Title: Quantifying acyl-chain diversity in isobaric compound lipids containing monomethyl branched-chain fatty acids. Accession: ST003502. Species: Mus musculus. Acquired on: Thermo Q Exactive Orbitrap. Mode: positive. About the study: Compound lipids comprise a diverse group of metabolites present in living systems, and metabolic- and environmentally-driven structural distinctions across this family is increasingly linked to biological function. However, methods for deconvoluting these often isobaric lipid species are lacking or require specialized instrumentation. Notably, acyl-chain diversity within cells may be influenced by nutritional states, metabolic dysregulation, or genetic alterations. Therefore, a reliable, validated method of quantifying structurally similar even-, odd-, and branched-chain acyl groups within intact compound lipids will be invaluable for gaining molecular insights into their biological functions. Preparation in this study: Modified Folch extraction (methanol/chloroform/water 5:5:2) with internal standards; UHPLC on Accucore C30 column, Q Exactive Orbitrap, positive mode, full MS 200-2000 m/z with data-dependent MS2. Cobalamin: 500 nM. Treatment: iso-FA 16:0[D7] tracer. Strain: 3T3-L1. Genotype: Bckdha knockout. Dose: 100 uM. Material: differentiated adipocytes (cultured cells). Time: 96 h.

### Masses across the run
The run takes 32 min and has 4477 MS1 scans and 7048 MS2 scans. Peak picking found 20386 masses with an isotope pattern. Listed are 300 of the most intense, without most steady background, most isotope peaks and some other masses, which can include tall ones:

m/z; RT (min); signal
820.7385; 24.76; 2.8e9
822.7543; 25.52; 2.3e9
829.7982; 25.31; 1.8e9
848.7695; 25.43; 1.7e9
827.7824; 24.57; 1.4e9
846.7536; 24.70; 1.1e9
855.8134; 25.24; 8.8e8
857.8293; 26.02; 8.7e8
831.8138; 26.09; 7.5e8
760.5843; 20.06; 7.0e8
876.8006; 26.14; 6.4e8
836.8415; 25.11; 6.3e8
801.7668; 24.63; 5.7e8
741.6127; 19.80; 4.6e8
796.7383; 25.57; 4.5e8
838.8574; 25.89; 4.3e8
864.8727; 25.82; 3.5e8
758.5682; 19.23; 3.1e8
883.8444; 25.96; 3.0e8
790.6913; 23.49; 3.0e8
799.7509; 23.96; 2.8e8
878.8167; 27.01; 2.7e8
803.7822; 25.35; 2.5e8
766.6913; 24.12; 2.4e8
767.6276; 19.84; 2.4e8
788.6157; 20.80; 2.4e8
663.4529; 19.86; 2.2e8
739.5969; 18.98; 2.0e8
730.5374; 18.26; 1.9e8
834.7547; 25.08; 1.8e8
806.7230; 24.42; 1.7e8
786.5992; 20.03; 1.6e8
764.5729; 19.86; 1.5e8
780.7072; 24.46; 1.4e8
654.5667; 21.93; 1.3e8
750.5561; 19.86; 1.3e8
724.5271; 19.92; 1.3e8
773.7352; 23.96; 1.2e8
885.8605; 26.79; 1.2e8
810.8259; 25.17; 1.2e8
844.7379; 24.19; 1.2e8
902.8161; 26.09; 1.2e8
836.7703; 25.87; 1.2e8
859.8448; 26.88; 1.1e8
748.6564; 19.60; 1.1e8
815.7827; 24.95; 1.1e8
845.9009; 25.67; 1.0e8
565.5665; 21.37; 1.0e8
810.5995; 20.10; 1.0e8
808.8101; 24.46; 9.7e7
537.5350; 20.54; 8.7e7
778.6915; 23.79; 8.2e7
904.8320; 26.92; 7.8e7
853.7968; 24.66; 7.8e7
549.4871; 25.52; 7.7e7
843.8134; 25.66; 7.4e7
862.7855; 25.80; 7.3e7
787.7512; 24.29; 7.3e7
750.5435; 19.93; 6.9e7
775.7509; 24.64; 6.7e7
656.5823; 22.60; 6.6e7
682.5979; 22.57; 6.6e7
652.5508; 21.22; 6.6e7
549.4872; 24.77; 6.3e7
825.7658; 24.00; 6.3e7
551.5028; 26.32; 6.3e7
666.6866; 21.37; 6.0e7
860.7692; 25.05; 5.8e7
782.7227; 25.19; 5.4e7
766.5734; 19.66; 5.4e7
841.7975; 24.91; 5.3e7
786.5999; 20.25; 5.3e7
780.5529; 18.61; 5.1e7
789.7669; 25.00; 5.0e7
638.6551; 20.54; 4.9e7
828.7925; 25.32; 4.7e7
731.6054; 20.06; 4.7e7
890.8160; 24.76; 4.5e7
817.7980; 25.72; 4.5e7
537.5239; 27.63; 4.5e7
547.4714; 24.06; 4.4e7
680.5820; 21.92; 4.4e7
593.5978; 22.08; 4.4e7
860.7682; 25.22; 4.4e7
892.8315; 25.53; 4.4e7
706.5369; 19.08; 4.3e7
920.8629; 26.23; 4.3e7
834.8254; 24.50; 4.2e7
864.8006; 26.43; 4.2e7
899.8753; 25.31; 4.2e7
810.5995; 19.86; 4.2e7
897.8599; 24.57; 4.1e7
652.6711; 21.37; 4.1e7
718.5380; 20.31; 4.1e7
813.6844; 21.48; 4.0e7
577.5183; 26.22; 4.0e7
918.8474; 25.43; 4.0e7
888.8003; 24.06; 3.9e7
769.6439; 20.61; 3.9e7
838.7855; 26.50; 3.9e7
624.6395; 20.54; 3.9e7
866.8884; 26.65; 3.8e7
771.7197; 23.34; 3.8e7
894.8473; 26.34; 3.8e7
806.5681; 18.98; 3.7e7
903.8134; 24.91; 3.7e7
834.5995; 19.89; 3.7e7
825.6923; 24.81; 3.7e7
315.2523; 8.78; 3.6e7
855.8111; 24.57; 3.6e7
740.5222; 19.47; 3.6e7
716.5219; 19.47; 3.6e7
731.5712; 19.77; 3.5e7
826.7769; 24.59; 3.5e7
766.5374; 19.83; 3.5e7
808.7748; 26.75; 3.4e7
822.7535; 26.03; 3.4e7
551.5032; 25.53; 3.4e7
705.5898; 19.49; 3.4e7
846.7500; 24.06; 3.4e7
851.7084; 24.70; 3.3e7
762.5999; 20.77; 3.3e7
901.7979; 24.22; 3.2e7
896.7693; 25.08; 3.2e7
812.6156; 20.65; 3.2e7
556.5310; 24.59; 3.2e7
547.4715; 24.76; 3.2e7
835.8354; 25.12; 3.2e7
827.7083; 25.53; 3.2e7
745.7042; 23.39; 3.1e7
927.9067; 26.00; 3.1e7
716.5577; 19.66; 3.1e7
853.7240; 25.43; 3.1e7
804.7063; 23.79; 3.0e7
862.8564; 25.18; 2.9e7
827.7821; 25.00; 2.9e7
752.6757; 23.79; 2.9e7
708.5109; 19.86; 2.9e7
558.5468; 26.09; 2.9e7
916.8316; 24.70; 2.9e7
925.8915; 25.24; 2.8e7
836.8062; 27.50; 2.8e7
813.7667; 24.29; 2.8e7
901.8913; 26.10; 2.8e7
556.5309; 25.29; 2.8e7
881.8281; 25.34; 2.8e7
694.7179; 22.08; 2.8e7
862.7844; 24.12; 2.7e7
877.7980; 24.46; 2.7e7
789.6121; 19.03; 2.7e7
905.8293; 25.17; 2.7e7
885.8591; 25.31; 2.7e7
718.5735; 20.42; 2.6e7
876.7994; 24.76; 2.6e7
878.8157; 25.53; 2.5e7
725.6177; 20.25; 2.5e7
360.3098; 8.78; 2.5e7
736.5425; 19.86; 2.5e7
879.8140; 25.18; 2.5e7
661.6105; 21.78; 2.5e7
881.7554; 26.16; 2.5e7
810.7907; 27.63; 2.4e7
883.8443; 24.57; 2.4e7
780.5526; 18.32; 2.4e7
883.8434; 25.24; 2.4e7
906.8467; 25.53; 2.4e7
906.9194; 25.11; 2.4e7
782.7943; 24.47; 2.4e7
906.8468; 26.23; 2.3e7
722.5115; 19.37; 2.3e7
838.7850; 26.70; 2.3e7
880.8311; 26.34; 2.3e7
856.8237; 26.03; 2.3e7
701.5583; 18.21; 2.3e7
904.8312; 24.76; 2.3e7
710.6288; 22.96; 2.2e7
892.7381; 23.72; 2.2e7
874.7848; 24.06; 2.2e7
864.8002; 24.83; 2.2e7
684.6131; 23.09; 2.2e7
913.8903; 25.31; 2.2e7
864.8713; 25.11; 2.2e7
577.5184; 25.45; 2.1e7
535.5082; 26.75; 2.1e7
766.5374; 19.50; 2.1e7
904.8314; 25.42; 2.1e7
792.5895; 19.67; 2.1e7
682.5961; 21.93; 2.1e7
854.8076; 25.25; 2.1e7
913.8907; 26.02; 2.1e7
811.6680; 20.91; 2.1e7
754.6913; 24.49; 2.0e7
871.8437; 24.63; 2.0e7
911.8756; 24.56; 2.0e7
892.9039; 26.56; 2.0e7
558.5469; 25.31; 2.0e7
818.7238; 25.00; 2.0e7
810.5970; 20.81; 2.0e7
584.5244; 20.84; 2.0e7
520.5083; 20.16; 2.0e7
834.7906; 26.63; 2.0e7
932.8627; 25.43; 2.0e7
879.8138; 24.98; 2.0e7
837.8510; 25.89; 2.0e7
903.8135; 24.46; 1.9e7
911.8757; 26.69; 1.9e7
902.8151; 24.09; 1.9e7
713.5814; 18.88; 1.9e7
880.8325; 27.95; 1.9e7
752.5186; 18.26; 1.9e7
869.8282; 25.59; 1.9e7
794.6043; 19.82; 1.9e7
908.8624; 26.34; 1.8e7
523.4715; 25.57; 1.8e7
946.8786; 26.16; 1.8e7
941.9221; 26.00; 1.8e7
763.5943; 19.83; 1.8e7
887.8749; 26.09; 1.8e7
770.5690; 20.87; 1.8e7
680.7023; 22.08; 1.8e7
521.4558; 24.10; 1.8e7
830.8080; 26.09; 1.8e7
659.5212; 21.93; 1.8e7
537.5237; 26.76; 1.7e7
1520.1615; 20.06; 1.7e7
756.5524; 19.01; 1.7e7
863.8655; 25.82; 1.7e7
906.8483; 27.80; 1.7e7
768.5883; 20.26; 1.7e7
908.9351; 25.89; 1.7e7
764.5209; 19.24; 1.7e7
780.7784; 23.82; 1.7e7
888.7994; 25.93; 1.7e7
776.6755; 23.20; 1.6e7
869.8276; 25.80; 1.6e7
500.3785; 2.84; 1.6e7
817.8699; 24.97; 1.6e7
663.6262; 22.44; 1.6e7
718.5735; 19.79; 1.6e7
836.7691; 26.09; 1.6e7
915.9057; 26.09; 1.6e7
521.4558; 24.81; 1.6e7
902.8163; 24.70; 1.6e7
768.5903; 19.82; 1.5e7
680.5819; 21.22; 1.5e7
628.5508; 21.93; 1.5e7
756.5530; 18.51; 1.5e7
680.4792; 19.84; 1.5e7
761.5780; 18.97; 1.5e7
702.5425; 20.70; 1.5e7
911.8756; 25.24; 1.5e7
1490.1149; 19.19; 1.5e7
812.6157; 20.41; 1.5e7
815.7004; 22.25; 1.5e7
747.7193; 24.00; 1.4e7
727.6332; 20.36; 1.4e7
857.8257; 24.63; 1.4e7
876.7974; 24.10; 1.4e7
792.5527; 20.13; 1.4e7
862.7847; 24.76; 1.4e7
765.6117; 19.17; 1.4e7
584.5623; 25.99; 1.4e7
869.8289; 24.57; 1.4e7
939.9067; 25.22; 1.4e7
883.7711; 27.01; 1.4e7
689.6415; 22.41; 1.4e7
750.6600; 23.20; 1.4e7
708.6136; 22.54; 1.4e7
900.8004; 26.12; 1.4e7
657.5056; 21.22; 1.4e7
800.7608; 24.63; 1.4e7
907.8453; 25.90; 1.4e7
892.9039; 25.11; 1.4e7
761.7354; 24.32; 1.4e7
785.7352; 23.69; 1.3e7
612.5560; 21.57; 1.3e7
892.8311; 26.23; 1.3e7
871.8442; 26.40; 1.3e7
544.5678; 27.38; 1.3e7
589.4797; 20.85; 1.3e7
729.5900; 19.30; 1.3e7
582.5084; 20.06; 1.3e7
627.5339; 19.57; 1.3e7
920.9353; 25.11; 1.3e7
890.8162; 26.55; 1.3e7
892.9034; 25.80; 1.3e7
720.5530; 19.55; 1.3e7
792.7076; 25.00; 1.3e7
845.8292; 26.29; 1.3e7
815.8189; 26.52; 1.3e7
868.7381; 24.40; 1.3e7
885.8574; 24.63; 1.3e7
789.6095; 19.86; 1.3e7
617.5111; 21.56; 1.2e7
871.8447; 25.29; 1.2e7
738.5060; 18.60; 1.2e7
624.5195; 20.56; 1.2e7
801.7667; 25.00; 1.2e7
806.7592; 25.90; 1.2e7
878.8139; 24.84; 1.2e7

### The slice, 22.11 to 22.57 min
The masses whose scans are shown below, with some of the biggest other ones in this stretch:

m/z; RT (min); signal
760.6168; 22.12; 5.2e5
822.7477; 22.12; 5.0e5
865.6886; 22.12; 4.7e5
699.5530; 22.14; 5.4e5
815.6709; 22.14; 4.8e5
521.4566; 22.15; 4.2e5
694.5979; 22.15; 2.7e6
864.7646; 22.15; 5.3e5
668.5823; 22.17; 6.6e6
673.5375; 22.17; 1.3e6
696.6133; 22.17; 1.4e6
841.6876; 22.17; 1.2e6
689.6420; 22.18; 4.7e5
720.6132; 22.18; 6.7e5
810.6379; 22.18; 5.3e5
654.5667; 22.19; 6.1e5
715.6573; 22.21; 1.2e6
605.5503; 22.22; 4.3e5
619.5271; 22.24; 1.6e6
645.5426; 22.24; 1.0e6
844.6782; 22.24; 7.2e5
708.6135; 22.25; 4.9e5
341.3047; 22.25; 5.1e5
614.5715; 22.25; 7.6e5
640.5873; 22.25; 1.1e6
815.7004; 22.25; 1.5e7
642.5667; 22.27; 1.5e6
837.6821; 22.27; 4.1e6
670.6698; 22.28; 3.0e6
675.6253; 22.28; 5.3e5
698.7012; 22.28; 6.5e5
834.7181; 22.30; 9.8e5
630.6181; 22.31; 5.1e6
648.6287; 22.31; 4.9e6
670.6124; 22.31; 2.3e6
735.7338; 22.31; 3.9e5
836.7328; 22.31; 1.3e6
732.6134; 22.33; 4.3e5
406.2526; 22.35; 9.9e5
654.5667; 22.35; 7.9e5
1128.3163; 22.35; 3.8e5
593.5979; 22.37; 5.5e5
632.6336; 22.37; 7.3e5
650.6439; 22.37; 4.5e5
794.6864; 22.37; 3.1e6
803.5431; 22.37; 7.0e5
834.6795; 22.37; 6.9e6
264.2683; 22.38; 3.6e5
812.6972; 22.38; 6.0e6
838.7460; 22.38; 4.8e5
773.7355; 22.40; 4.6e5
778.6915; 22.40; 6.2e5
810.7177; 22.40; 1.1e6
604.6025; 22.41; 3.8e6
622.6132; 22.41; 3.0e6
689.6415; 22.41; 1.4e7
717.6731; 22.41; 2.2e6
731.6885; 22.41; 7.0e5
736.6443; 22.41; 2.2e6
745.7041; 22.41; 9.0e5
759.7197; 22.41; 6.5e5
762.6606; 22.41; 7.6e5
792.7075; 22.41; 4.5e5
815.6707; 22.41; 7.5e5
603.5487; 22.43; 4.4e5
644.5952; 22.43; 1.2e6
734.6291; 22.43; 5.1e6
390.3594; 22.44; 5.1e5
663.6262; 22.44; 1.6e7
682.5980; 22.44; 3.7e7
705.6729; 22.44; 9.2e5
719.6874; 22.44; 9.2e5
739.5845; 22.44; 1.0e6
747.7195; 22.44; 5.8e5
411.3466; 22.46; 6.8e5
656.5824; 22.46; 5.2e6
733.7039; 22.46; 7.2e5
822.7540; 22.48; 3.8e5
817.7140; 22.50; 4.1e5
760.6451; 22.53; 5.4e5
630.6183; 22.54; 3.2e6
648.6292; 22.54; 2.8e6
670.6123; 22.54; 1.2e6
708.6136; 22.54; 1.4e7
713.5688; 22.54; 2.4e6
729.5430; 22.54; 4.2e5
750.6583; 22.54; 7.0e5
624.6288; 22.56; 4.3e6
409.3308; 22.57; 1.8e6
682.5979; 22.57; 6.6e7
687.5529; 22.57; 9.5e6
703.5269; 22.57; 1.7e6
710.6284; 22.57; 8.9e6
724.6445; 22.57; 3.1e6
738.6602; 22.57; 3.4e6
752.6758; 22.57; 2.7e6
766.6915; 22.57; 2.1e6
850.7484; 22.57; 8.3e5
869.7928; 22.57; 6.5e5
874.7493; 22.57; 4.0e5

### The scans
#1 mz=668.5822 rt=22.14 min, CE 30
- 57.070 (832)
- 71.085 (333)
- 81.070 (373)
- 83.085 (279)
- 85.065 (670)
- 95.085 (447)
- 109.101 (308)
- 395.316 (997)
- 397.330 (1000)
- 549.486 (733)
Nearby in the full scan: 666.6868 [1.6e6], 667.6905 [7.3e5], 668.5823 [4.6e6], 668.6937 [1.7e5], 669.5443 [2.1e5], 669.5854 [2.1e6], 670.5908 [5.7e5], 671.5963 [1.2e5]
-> triacylglycerol; TG 37:1; C40H74O6; [M+NH4]+. Only the total of carbons and double bonds is known.
Annotated peaks: 57.070 = C4H9+; 71.085 = C5H11+; 81.070 = C6H9+; 83.085 = C6H11+; 85.065 = C5H9O+; 95.085 = C7H11+; 109.101 = C8H13+; 395.316 = C24H43O4+; 397.330 = C24H45O4+; 549.486 = C35H65O4+

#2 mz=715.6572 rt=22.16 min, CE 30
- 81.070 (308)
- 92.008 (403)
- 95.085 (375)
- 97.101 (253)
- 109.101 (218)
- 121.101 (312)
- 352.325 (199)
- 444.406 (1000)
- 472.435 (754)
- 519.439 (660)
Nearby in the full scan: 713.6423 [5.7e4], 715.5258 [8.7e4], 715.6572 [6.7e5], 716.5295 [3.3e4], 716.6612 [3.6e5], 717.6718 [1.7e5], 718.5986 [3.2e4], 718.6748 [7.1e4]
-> Fragments with one fitting formula: 121.101 C9H13+, 109.101 C8H13+, 97.101 C7H13+, 95.085 C7H11+, 81.070 C6H9+.

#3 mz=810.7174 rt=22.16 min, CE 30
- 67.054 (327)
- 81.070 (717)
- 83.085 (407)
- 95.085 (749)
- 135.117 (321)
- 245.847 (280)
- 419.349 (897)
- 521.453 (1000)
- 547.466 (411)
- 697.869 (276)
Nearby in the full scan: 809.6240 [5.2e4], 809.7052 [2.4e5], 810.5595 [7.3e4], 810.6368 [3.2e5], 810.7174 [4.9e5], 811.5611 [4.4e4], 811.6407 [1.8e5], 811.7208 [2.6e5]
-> Best ion formula, uncertain: C49H96NO7+.
Annotated peaks: 67.054 = C5H7+; 81.070 = C6H9+; 83.085 = C6H11+; 95.085 = C7H11+; 135.117 = C10H15+; 419.349 = C27H47O3+; 521.453 = C33H61O4+

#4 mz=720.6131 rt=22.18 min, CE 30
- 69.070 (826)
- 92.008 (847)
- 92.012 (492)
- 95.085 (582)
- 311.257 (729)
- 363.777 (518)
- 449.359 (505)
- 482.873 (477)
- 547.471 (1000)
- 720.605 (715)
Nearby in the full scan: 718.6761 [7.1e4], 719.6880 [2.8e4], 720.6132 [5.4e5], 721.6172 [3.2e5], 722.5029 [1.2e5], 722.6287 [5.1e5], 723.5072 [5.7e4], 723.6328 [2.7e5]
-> [M+NH4]+ of TG 41:3, C44H78O6 (rule-based lipid annotation).
Annotated peaks: 69.070 = C5H9+; 95.085 = C7H11+; 311.257 = C19H35O3+; 547.471 = C35H63O4+; 720.605 = precursor

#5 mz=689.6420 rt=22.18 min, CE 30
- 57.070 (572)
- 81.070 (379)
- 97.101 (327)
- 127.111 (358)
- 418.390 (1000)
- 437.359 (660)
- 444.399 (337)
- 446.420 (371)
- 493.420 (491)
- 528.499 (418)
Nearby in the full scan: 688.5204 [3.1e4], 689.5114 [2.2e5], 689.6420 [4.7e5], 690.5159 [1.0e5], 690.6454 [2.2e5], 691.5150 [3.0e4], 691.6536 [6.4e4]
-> Fragments with one fitting formula: 97.101 C7H13+, 81.070 C6H9+, 57.070 C4H9+.

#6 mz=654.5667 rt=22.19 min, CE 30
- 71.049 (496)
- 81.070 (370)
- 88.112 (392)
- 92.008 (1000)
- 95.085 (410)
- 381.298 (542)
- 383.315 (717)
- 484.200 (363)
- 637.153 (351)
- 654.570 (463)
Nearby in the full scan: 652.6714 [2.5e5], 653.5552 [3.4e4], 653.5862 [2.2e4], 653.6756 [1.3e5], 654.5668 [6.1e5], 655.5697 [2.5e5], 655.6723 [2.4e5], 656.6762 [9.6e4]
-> Composition C39H76NO6+; not identified further. A better scan would help confirm this.
Annotated peaks: 71.049 = C4H7O+; 81.070 = C6H9+; 95.085 = C7H11+; 381.298 = C23H41O4+; 383.315 = C23H43O4+; 654.570 = precursor

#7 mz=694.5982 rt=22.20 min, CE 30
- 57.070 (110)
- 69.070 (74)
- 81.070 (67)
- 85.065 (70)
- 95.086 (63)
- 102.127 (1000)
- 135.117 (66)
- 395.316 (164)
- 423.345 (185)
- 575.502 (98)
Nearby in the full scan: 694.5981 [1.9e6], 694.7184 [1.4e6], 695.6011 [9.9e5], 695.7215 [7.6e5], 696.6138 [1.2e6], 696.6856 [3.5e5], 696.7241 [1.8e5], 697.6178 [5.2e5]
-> Composition C42H80NO6+; not identified further.
Annotated peaks: 57.070 = C4H9+; 69.070 = C5H9+; 81.070 = C6H9+; 85.065 = C5H9O+; 95.086 = C7H11+; 135.117 = C10H15+; 395.316 = C24H43O4+; 423.345 = C26H47O4+; 575.502 = C37H67O4+

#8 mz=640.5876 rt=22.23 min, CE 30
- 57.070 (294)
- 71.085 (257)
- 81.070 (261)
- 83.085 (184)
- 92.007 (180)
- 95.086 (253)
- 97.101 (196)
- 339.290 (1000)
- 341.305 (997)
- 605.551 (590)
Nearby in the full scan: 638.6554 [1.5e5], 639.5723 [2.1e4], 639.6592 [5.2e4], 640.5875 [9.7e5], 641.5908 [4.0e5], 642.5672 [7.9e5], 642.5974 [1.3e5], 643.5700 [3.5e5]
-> The fragments point to diacylglycerol: DG 18:0_18:1, C39H74O5, [M+NH4]+.
Annotated peaks: 57.070 = C4H9+; 71.085 = C5H11+; 81.070 = C6H9+; 83.085 = C6H11+; 95.086 = C7H11+; 97.101 = C7H13+; 339.290 = C21H39O3+; 341.305 = C21H41O3+; 605.551 = C39H73O4+ (loss of H2O + NH3)

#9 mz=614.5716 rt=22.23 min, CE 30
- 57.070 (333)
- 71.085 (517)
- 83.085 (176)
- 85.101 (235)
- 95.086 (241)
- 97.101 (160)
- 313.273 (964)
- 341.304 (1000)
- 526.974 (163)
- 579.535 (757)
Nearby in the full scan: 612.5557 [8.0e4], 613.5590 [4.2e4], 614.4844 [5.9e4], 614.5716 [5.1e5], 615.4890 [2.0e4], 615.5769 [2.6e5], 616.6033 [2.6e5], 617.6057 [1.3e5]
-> diacylglycerol; DG 16:0_18:0; C37H72O5; [M+NH4]+.
Annotated peaks: 57.070 = C4H9+; 71.085 = C5H11+; 83.085 = C6H11+; 85.101 = C6H13+; 95.086 = C7H11+; 97.101 = C7H13+; 313.273 = C19H37O3+; 341.304 = C21H41O3+; 579.535 = C37H71O4+ (loss of H2O + NH3)

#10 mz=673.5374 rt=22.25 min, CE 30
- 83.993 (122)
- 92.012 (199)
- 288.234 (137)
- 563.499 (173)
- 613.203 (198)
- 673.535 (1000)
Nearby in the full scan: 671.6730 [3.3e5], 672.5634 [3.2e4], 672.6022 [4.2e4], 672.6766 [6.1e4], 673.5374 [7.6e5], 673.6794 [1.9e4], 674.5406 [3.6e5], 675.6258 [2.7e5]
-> Elutes with scan 1, and the two masses fit one molecule, C40H74O6, as [M+NH4]+ there and [M+Na]+ here. So this ion is probably C40H74NaO6+.

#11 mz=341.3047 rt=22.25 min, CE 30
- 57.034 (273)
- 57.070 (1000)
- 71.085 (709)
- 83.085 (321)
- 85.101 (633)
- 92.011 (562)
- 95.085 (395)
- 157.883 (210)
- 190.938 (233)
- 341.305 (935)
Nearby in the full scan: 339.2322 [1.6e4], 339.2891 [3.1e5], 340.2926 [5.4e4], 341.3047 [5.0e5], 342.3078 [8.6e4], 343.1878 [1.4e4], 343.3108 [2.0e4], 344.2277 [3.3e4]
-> Elutes with scan 8, whose fragments include this mass, so it may be a piece broken off in the ion source. From this scan alone: Composition C21H41O3+; not identified further.
Annotated peaks: 57.034 = C3H5O+; 57.070 = C4H9+; 71.085 = C5H11+; 83.085 = C6H11+; 85.101 = C6H13+; 95.085 = C7H11+; 341.305 = precursor

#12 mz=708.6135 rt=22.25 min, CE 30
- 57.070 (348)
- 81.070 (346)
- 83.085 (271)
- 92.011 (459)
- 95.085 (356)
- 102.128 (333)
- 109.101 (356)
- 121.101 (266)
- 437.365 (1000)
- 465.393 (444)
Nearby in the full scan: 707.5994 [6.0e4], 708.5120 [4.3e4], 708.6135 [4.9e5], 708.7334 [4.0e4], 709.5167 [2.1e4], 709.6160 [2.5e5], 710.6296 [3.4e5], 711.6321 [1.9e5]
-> Composition C43H82NO6+; not identified further.
Annotated peaks: 57.070 = C4H9+; 81.070 = C6H9+; 83.085 = C6H11+; 95.085 = C7H11+; 109.101 = C8H13+; 121.101 = C9H13+; 465.393 = C29H53O4+

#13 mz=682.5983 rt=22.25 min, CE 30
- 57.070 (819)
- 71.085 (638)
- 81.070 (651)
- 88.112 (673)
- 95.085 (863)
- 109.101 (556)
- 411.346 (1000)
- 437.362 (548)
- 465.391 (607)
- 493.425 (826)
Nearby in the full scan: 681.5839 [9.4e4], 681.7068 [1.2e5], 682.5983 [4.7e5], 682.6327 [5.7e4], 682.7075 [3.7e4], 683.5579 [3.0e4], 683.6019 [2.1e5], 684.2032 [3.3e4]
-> Best ion formula, uncertain: C41H80NO6+.
Annotated peaks: 57.070 = C4H9+; 71.085 = C5H11+; 81.070 = C6H9+; 95.085 = C7H11+; 109.101 = C8H13+; 411.346 = C25H47O4+; 437.362 = C27H49O4+; 465.391 = C29H53O4+; 493.425 = C31H57O4+

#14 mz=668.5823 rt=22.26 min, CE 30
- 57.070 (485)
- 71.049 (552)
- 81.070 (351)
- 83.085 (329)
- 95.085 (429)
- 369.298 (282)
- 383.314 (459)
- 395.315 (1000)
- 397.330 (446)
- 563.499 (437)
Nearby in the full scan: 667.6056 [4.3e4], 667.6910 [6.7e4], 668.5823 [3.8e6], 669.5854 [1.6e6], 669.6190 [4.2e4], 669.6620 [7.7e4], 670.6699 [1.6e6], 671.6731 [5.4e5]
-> Best ion formula, uncertain: C40H78NO6+.
Annotated peaks: 57.070 = C4H9+; 71.049 = C4H7O+; 81.070 = C6H9+; 83.085 = C6H11+; 95.085 = C7H11+; 369.298 = C22H41O4+; 383.314 = C23H43O4+; 395.315 = C24H43O4+; 397.330 = C24H45O4+

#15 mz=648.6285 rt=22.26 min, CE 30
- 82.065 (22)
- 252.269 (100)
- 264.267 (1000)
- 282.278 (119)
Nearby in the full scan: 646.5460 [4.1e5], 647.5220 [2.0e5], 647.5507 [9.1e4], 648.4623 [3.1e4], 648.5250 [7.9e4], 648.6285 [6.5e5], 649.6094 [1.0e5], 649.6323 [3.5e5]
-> [M+H]+ of Cer 18:1;O2/24:1, C42H81NO3 (rule-based lipid annotation).
Annotated peaks: 264.267 = C18H34N+; 282.278 = C18H36NO+

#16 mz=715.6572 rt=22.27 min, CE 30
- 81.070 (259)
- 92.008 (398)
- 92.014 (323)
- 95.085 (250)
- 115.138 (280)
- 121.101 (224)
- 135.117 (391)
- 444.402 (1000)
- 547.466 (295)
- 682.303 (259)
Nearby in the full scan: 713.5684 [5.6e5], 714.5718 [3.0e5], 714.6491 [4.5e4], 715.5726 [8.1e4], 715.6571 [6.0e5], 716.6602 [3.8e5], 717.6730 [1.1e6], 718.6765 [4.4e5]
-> Fragments with one fitting formula: 135.117 C10H15+, 121.101 C9H13+, 95.085 C7H11+, 81.070 C6H9+.

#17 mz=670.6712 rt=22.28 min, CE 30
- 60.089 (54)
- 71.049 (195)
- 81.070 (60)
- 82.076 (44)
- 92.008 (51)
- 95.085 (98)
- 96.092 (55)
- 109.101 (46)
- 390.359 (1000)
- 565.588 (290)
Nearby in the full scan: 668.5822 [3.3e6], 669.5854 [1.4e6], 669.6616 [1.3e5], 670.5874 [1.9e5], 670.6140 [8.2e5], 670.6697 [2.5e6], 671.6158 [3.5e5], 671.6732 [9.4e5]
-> Fragments with one fitting formula: 95.085 C7H11+, 81.070 C6H9+, 71.049 C4H7O+.

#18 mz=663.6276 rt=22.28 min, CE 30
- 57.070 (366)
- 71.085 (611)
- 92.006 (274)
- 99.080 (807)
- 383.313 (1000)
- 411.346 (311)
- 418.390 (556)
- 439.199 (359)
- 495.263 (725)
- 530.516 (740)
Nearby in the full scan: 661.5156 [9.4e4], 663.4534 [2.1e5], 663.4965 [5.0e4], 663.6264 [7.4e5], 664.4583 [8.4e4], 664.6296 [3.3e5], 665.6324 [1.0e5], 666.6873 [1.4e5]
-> Fragments with one fitting formula: 99.080 C6H11O+, 71.085 C5H11+, 57.070 C4H9+.

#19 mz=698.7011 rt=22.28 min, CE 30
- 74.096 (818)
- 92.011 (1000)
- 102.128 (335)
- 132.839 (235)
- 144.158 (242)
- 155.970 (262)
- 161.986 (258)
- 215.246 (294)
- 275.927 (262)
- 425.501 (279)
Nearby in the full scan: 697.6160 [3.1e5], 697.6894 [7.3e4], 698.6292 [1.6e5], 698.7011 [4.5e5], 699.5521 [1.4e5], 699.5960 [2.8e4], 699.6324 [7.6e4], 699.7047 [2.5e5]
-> Fragments with one fitting formula: 102.128 C6H16N+, 74.096 C4H12N+.

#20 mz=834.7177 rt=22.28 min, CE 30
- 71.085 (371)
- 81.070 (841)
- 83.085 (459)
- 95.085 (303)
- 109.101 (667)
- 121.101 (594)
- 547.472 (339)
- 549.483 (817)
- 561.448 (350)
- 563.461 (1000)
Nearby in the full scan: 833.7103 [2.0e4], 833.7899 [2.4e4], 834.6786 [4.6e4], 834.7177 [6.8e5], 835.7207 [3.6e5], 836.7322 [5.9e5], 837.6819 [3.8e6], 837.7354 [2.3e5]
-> Best ion formula, uncertain: C51H96NO7+. The call may need more than this one scan.
Annotated peaks: 71.085 = C5H11+; 81.070 = C6H9+; 83.085 = C6H11+; 95.085 = C7H11+; 109.101 = C8H13+; 121.101 = C9H13+; 547.472 = C35H63O4+; 561.448 = C35H61O5+

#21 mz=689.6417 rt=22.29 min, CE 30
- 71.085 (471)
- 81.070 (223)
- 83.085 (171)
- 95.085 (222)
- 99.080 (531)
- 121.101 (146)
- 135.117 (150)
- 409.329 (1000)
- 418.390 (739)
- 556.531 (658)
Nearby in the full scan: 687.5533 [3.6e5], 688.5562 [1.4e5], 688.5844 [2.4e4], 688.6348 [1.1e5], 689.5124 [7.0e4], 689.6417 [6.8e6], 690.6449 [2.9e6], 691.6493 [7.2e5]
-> Fragments with one fitting formula: 135.117 C10H15+, 121.101 C9H13+, 99.080 C6H11O+, 95.085 C7H11+, 83.085 C6H11+, 81.070 C6H9+, 71.085 C5H11+.

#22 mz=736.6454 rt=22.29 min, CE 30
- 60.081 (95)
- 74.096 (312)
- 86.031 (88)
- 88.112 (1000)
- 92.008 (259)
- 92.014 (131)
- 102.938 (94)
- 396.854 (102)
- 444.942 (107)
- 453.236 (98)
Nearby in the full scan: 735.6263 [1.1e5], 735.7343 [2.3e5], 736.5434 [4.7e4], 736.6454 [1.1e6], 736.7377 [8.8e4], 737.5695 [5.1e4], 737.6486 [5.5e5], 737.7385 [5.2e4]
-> Ranked ion formulas (unconfirmed): C45H86NO6+ 0.54. Fragments with one fitting formula: 88.112 C5H14N+, 74.096 C4H12N+, 60.081 C3H10N+.

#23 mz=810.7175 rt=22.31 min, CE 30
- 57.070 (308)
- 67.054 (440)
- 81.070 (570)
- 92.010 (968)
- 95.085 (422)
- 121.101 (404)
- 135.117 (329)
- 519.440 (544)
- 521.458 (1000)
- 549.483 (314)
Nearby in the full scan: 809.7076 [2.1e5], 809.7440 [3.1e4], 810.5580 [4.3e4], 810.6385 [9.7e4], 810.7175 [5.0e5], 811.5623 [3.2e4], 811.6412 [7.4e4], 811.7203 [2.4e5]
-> Best ion formula, uncertain: C49H96NO7+.
Annotated peaks: 57.070 = C4H9+; 67.054 = C5H7+; 81.070 = C6H9+; 95.085 = C7H11+; 121.101 = C9H13+; 135.117 = C10H15+

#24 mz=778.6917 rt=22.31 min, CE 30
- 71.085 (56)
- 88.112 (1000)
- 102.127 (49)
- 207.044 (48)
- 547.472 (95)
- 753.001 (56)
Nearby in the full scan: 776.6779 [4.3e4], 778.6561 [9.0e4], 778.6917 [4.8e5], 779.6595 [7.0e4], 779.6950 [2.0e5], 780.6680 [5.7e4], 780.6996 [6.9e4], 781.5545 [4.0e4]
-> Composition C48H92NO6+; not identified further. Likely class: Glycerolipids.
Annotated peaks: 71.085 = C5H11+; 547.472 = C35H63O4+

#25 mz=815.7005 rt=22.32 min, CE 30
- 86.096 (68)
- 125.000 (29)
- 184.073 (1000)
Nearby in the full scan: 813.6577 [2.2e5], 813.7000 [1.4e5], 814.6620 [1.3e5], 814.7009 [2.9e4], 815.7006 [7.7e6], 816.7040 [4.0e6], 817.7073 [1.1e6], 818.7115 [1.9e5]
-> Fragments are those of a sphingomyelin. Mass fits SM 42:1;O2, C47H95N2O6P, as [M+H]+. Only the total of carbons and double bonds is known.
Annotated peaks: 86.096 = C5H12N+; 184.073 = C5H15NO4P+

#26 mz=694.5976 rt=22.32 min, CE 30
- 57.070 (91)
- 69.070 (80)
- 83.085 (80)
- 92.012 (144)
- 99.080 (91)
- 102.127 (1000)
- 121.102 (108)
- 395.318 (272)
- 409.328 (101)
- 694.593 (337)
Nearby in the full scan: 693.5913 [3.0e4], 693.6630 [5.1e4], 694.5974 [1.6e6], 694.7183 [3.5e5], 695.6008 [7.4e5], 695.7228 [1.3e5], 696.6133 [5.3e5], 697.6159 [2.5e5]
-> Composition C42H80NO6+; not identified further. A better scan would help confirm this.
Annotated peaks: 57.070 = C4H9+; 69.070 = C5H9+; 83.085 = C6H11+; 99.080 = C6H11O+; 121.102 = C9H13+; 694.593 = precursor

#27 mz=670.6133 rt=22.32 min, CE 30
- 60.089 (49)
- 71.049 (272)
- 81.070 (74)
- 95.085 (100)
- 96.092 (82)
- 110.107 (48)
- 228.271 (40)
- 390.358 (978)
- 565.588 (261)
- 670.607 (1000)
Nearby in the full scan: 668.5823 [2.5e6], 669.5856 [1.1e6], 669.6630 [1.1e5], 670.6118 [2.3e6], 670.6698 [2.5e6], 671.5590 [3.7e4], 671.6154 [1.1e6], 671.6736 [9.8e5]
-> Appears at about the same time as scan 15, and the two masses fit one molecule, C42H81NO3, as [M+H]+ there and [M+Na]+ here. That would make the ion C42H81NNaO3+.

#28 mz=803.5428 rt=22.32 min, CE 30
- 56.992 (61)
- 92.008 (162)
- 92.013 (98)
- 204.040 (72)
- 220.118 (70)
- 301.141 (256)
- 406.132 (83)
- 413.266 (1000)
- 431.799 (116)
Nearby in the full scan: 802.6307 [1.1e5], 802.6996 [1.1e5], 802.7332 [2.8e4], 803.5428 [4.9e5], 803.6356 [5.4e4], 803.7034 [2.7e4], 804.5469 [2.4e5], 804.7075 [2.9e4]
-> Best ion formula, uncertain: C48H76NaO8+. Likely class: Steroids and steroid derivatives.
Annotated peaks: 301.141 = C16H22NaO4+

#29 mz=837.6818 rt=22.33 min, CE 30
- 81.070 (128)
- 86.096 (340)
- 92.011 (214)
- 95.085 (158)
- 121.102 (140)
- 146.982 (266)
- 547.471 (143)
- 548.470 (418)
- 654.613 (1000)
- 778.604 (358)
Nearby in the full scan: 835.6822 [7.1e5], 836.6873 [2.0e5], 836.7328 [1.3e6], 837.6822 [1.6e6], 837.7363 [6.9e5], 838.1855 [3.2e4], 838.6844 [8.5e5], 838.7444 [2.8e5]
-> Comes out with scan 25, and together they fit one molecule, C47H95N2O6P, as [M+H]+ there and [M+Na]+ here. Likely the lipid SM 42:1;O2 (C47H95N2O6P, [M+Na]+). This ion alone may not settle the call.
Annotated peaks: 81.070 = C6H9+; 86.096 = C5H12N+; 92.011 = C3H3NNaO+; 95.085 = C7H11+; 121.102 = C9H13+; 146.982 = C2H5NaO4P+; 654.613 = C42H81NNaO2+; 778.604 = C44H86NNaO6P+ (loss of C3H9N)

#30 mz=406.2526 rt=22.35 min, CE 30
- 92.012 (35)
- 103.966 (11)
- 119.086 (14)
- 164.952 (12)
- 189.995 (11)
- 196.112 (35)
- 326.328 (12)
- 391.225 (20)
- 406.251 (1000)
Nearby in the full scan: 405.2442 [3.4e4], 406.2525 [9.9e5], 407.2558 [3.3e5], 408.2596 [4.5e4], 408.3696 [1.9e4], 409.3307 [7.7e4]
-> Best ion formula, uncertain: C30H32N+. A better scan would help confirm this.

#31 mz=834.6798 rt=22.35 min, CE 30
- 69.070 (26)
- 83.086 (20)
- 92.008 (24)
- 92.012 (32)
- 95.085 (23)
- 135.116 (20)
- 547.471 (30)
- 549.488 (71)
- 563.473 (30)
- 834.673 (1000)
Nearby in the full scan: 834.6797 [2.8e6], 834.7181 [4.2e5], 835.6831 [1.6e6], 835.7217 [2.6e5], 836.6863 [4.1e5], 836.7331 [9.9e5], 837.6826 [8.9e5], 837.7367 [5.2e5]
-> [M+Na]+ of HexCer 42:1;O2, C48H93NO8. This ion alone may not settle the call.
Annotated peaks: 69.070 = C5H9+; 83.086 = C6H11+; 95.085 = C7H11+; 135.116 = C10H15+; 547.471 = C35H63O4+; 549.488 = C35H65O4+; 834.673 = precursor

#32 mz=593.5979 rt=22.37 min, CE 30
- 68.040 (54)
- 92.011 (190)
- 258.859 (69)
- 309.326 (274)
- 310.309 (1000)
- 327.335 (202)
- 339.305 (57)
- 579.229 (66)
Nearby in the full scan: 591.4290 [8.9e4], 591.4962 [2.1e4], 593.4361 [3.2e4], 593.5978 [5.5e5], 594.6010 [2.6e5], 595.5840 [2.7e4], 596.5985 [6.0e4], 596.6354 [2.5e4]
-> [M+H]+ of C38H76N2O2; probably CCCCCCCCCCCCCCCCCC(=O)NCCNC(=O)CCCCCCCCCCCCCCCCC or a near isomer.
Annotated peaks: 309.326 = C20H41N2+; 310.309 = C20H40NO+; 327.335 = C20H43N2O+

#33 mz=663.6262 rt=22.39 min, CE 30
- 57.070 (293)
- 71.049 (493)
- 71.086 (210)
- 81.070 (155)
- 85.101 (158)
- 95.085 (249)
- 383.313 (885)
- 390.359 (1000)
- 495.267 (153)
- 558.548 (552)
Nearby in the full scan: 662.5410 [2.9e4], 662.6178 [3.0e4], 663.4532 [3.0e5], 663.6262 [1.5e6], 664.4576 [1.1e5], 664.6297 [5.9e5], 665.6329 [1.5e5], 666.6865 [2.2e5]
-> Fragments with one fitting formula: 95.085 C7H11+, 85.101 C6H13+, 81.070 C6H9+, 71.086 C5H11+, 71.049 C4H7O+, 57.070 C4H9+.

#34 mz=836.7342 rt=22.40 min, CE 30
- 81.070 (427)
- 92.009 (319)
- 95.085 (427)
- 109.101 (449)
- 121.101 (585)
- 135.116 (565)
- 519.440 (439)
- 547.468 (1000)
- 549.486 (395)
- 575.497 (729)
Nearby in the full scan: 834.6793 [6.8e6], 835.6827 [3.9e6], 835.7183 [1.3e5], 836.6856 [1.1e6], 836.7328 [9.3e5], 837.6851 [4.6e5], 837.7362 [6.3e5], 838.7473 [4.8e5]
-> Best ion formula, uncertain: C51H98NO7+. A better scan would help confirm this. The spectrum may be mixed.
Annotated peaks: 81.070 = C6H9+; 95.085 = C7H11+; 109.101 = C8H13+; 121.101 = C9H13+; 135.116 = C10H15+; 519.440 = C33H59O4+; 549.486 = C35H65O4+

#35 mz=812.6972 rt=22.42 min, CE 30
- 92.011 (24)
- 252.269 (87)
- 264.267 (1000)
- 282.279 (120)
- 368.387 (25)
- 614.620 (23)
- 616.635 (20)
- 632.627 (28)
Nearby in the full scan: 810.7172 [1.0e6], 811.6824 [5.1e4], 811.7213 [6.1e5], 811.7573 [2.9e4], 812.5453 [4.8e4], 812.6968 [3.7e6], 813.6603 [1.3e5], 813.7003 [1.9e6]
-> Appears at about the same time as scan 31, and together they fit one molecule, C48H93NO8, as [M+Na]+ there and [M+H]+ here. Lipid: HexCer 18:1;O2/24:0 (C48H93NO8, [M+H]+). Double-bond positions are not determined.
Annotated peaks: 252.269 = C17H34N+; 264.267 = C18H34N+; 282.279 = C18H36NO+

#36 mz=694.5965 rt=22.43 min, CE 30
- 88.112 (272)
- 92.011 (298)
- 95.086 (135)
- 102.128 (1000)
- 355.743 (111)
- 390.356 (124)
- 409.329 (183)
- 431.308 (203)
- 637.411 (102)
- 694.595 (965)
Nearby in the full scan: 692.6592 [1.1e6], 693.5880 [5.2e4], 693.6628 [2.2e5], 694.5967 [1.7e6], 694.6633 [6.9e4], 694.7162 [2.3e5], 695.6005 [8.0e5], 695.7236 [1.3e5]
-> Composition C42H80NO6+; not identified further. A better scan would help confirm this.
Annotated peaks: 95.086 = C7H11+; 390.356 = C22H48NO4+; 694.595 = precursor

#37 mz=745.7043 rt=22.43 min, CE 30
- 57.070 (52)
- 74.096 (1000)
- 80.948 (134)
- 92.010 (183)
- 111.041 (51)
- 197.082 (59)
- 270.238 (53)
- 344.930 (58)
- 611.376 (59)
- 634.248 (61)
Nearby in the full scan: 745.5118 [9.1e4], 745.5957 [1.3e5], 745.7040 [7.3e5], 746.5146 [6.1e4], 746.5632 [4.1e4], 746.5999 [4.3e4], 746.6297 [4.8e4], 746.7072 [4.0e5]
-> Fragments with one fitting formula: 74.096 C4H12N+, 57.070 C4H9+.

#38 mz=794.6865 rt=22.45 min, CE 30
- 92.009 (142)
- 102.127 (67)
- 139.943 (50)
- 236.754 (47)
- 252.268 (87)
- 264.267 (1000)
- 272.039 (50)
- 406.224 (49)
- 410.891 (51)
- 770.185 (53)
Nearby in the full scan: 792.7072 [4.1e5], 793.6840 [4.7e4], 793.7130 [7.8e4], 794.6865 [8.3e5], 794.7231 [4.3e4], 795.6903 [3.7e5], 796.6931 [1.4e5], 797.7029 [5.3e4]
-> Ion C48H92NO7+, likely [M+H-H2O]+ of C48H93NO8; structure open. A better scan would help confirm this.
Annotated peaks: 102.127 = C6H16N+; 252.268 = C17H34N+; 264.267 = C18H34N+

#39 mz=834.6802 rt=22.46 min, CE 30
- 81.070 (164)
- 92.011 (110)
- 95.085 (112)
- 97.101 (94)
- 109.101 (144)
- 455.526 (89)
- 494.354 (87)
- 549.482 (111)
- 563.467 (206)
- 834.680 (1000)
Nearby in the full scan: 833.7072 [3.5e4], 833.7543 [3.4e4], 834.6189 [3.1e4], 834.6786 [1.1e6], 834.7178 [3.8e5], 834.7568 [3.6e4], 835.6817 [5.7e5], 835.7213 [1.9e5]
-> [M+Na]+ of HexCer 42:1;O2, C48H93NO8. This ion alone may not settle the call.
Annotated peaks: 81.070 = C6H9+; 92.011 = C3H3NNaO+; 95.085 = C7H11+; 97.101 = C7H13+; 109.101 = C8H13+; 549.482 = C33H66NaO4+; 563.467 = C35H63O5+; 834.680 = precursor

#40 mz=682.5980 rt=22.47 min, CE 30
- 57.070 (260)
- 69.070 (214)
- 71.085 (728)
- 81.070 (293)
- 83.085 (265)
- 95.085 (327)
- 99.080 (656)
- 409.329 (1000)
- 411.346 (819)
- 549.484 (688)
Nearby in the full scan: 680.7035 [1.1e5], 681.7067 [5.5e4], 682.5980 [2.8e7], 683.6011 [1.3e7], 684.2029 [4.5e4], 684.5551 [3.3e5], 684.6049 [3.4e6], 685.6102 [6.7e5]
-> triacylglycerol; TG 38:1; C41H76O6; [M+NH4]+. Only the total of carbons and double bonds is known.
Annotated peaks: 57.070 = C4H9+; 69.070 = C5H9+; 71.085 = C5H11+; 81.070 = C6H9+; 83.085 = C6H11+; 95.085 = C7H11+; 99.080 = C6H11O+; 409.329 = C25H45O4+; 411.346 = C25H47O4+; 549.484 = C35H65O4+

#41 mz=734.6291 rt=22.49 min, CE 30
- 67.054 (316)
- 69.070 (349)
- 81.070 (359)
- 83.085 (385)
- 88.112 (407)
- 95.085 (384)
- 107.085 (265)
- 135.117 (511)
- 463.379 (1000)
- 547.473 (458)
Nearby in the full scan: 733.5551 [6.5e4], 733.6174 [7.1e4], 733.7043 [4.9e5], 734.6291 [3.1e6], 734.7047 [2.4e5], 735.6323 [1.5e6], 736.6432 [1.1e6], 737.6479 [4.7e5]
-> Composition C45H84NO6+; not identified further.
Annotated peaks: 67.054 = C5H7+; 69.070 = C5H9+; 81.070 = C6H9+; 83.085 = C6H11+; 95.085 = C7H11+; 107.085 = C8H11+; 135.117 = C10H15+; 463.379 = C29H51O4+; 547.473 = C35H63O4+

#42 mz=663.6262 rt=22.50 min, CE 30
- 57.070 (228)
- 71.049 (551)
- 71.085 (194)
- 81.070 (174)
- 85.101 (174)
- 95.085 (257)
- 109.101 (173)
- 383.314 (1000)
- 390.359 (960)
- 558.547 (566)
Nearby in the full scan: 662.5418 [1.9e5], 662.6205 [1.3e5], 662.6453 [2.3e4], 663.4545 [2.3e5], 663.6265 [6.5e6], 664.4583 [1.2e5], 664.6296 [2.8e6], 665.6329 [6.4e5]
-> Fragments with one fitting formula: 109.101 C8H13+, 95.085 C7H11+, 85.101 C6H13+, 81.070 C6H9+, 71.085 C5H11+, 71.049 C4H7O+, 57.070 C4H9+.

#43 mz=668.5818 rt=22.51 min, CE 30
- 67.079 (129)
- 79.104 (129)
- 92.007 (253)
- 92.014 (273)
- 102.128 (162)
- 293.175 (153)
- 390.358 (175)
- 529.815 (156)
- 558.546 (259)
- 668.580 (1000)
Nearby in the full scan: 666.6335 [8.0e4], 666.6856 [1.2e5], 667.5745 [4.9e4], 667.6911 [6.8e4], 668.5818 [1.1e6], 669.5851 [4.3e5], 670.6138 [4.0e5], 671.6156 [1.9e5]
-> Best ion formula, uncertain: C40H78NO6+. A better scan would help confirm this.
Annotated peaks: 293.175 = C17H25O4+; 390.358 = C22H48NO4+; 558.546 = C34H72NO4+; 668.580 = precursor

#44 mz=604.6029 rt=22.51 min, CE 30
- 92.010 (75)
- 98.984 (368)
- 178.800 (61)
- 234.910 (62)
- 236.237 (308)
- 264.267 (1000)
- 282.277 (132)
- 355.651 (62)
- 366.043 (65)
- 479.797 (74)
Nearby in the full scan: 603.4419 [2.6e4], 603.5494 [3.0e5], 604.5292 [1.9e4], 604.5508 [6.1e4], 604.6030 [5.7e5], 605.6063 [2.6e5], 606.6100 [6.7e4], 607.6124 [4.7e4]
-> [M+H-H2O]+ of Cer 40:1;O2, C40H79NO3 (rule-based lipid annotation).
Annotated peaks: 236.237 = C16H30N+; 264.267 = C18H34N+; 282.277 = C18H36NO+

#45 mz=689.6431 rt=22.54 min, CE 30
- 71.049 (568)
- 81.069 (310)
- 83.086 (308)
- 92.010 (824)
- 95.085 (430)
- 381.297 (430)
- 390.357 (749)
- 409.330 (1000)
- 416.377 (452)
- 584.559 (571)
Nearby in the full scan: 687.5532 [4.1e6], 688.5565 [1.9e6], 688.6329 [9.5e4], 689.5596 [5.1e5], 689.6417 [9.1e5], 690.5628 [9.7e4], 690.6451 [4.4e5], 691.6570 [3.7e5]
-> Fragments with one fitting formula: 95.085 C7H11+, 83.086 C6H11+, 81.069 C6H9+, 71.049 C4H7O+.

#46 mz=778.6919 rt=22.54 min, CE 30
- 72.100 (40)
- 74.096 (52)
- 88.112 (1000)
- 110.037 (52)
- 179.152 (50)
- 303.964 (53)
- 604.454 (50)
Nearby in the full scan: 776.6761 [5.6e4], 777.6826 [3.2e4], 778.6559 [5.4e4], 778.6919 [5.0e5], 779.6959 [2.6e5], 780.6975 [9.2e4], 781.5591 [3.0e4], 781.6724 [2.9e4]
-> Best ion formula, uncertain: C48H92NO6+. A better scan would help confirm this.
Annotated peaks: 74.096 = C4H12N+; 88.112 = C5H14N+

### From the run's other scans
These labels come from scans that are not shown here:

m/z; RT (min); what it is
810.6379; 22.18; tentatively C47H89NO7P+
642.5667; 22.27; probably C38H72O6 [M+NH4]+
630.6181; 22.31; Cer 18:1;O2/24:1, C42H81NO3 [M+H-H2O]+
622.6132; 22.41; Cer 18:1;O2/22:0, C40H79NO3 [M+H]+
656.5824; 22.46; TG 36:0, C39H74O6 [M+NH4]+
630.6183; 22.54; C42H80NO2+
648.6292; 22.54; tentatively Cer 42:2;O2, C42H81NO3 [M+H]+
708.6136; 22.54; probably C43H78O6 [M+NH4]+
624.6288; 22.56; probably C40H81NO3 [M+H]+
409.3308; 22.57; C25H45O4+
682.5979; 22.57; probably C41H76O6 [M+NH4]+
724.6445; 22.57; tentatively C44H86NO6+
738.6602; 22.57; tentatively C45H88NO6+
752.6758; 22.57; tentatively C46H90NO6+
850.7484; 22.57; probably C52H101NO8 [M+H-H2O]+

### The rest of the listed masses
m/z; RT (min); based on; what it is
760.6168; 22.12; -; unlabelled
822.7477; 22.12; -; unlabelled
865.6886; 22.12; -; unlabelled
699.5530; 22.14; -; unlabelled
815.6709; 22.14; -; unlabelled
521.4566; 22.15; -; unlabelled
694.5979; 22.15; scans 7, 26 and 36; C42H80NO6+
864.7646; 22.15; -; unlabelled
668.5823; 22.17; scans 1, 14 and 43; TG 37:1, C40H74O6 [M+NH4]+
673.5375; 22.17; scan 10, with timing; probably [M+Na]+ of the molecule that gives 668.5823 (TG 37:1)
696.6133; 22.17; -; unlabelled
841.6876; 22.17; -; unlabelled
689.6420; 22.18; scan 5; unlabelled
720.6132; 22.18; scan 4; TG 41:3, C44H78O6 [M+NH4]+
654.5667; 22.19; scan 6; probably C39H76NO6+
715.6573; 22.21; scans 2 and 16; unlabelled
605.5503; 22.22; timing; probably [M+H-H2O]+ of the molecule that gives 640.5873 (DG 18:0_18:1)
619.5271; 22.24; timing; probably [M+Na]+ of the molecule that gives 614.5715 (DG 16:0_18:0)
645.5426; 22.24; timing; probably [M+Na]+ of the molecule that gives 640.5873 (DG 18:0_18:1)
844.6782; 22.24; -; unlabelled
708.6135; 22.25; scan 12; C43H82NO6+
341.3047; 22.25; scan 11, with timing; C21H41O3+, probably an in-source fragment of the molecule that gives 640.5873 (DG 18:0_18:1)
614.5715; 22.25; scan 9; DG 16:0_18:0, C37H72O5 [M+NH4]+
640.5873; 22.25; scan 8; DG 18:0_18:1, C39H74O5 [M+NH4]+
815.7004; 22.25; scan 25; SM 42:1;O2, C47H95N2O6P [M+H]+
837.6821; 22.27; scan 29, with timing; probably [M+Na]+ of the molecule that gives 815.7004 (SM 42:1;O2)
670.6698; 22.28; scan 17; unlabelled
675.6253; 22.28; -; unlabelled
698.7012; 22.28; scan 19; unlabelled
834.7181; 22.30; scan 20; tentatively C51H96NO7+
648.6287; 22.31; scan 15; Cer 18:1;O2/24:1, C42H81NO3 [M+H]+
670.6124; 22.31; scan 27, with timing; probably [M+Na]+ of the molecule that gives 648.6287 (Cer 18:1;O2/24:1)
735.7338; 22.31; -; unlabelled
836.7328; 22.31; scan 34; tentatively C51H98NO7+ (the spectrum may be mixed)
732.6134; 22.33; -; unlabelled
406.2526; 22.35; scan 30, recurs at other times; tentatively C30H32N+ (perhaps background, or a peak's tail)
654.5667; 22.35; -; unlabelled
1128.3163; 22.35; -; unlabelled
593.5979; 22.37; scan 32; likely CCCCCCCCCCCCCCCCCC(=O)NCCNC(=O)CCCCCCCCCCCCCCCCC or an isomer, C38H76N2O2 [M+H]+, usually a lab contaminant
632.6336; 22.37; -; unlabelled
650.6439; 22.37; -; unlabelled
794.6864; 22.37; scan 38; probably C48H93NO8 [M+H-H2O]+
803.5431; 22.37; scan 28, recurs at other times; tentatively C48H76NaO8+ (perhaps background, or a peak's tail)
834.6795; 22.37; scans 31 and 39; likely HexCer 42:1;O2, C48H93NO8 [M+Na]+
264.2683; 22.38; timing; probably an in-source fragment of the molecule that gives 604.6025 (Cer 40:1;O2)
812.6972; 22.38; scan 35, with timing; probably [M+H]+ of the molecule that gives 834.6795 (likely HexCer 42:1;O2)
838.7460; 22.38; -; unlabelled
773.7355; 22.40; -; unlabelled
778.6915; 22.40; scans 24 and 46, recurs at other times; C48H92NO6+ (perhaps background, or a peak's tail)
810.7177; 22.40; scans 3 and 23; tentatively C49H96NO7+
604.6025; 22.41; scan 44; Cer 40:1;O2, C40H79NO3 [M+H-H2O]+
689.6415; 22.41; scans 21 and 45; unlabelled
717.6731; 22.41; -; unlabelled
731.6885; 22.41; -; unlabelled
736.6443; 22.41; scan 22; unlabelled
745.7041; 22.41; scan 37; unlabelled
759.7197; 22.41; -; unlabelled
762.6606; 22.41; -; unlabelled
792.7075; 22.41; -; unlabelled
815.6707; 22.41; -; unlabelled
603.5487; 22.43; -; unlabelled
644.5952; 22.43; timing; probably [M+Na]+ of the molecule that gives 622.6132 (Cer 18:1;O2/22:0)
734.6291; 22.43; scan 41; C45H84NO6+
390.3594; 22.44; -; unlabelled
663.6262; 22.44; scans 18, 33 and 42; unlabelled
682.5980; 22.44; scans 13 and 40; TG 38:1, C41H76O6 [M+NH4]+
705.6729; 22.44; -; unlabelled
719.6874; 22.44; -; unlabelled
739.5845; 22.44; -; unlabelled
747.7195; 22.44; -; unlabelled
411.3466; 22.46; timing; probably an in-source fragment of the molecule that gives 682.5980 (TG 38:1)
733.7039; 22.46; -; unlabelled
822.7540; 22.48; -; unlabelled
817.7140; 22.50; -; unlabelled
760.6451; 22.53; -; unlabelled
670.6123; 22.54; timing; probably [M+Na]+ of the molecule that gives 648.6292 (tentatively Cer 42:2;O2)
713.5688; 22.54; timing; probably [M+Na]+ of the molecule that gives 708.6136 (C43H78O6)
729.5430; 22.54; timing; probably [M+K]+ of the molecule that gives 708.6136 (C43H78O6)
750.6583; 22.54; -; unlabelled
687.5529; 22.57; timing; probably [M+Na]+ of the molecule that gives 682.5979 (C41H76O6)
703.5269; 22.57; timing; probably [M+K]+ of the molecule that gives 682.5979 (C41H76O6)
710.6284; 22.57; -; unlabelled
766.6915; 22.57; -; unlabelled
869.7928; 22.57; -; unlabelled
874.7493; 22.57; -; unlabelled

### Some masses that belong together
- At 22.17 min, 2 masses probably come from one molecule, TG 37:1 (C40H74O6): 668.5823 [M+NH4]+ and 673.5375 [M+Na]+.
- At 22.25 min, 2 masses probably come from one molecule, SM 42:1;O2 (C47H95N2O6P): 815.7004 [M+H]+ and 837.6821 [M+Na]+.
- At 22.25 min, 4 masses probably come from one molecule, DG 18:0_18:1 (C39H74O5): 640.5873 [M+NH4]+, 645.5426 [M+Na]+, 605.5503 [M+H-H2O]+ and 341.3047 fragment.
- At 22.25 min, 2 masses probably come from one molecule, DG 16:0_18:0 (C37H72O5): 614.5715 [M+NH4]+ and 619.5271 [M+Na]+.
- At 22.31 min, 2 masses probably come from one molecule, Cer 18:1;O2/24:1 (C42H81NO3): 648.6287 [M+H]+ and 670.6124 [M+Na]+.
- At 22.37 min, 2 masses probably come from one molecule, likely HexCer 42:1;O2 (C48H93NO8): 834.6795 [M+Na]+ and 812.6972 [M+H]+.
- At 22.41 min, 2 masses probably come from one molecule, Cer 18:1;O2/22:0 (C40H79NO3): 622.6132 [M+H]+ and 644.5952 [M+Na]+.
- At 22.41 min, 2 masses probably come from one molecule, Cer 40:1;O2 (C40H79NO3): 604.6025 [M+H-H2O]+ and 264.2683 fragment.
- At 22.44 min, 2 masses probably come from one molecule, TG 38:1 (C41H76O6): 682.5980 [M+NH4]+ and 411.3466 fragment.
- At 22.54 min, 2 masses probably come from one molecule, tentatively Cer 42:2;O2 (C42H81NO3): 648.6292 [M+H]+ and 670.6123 [M+Na]+.
- At 22.54 min, 3 masses probably come from one molecule, C43H78O6: 708.6136 [M+NH4]+, 713.5688 [M+Na]+ and 729.5430 [M+K]+.
- At 22.57 min, 3 masses probably come from one molecule, C41H76O6: 682.5979 [M+NH4]+, 687.5529 [M+Na]+ and 703.5269 [M+K]+.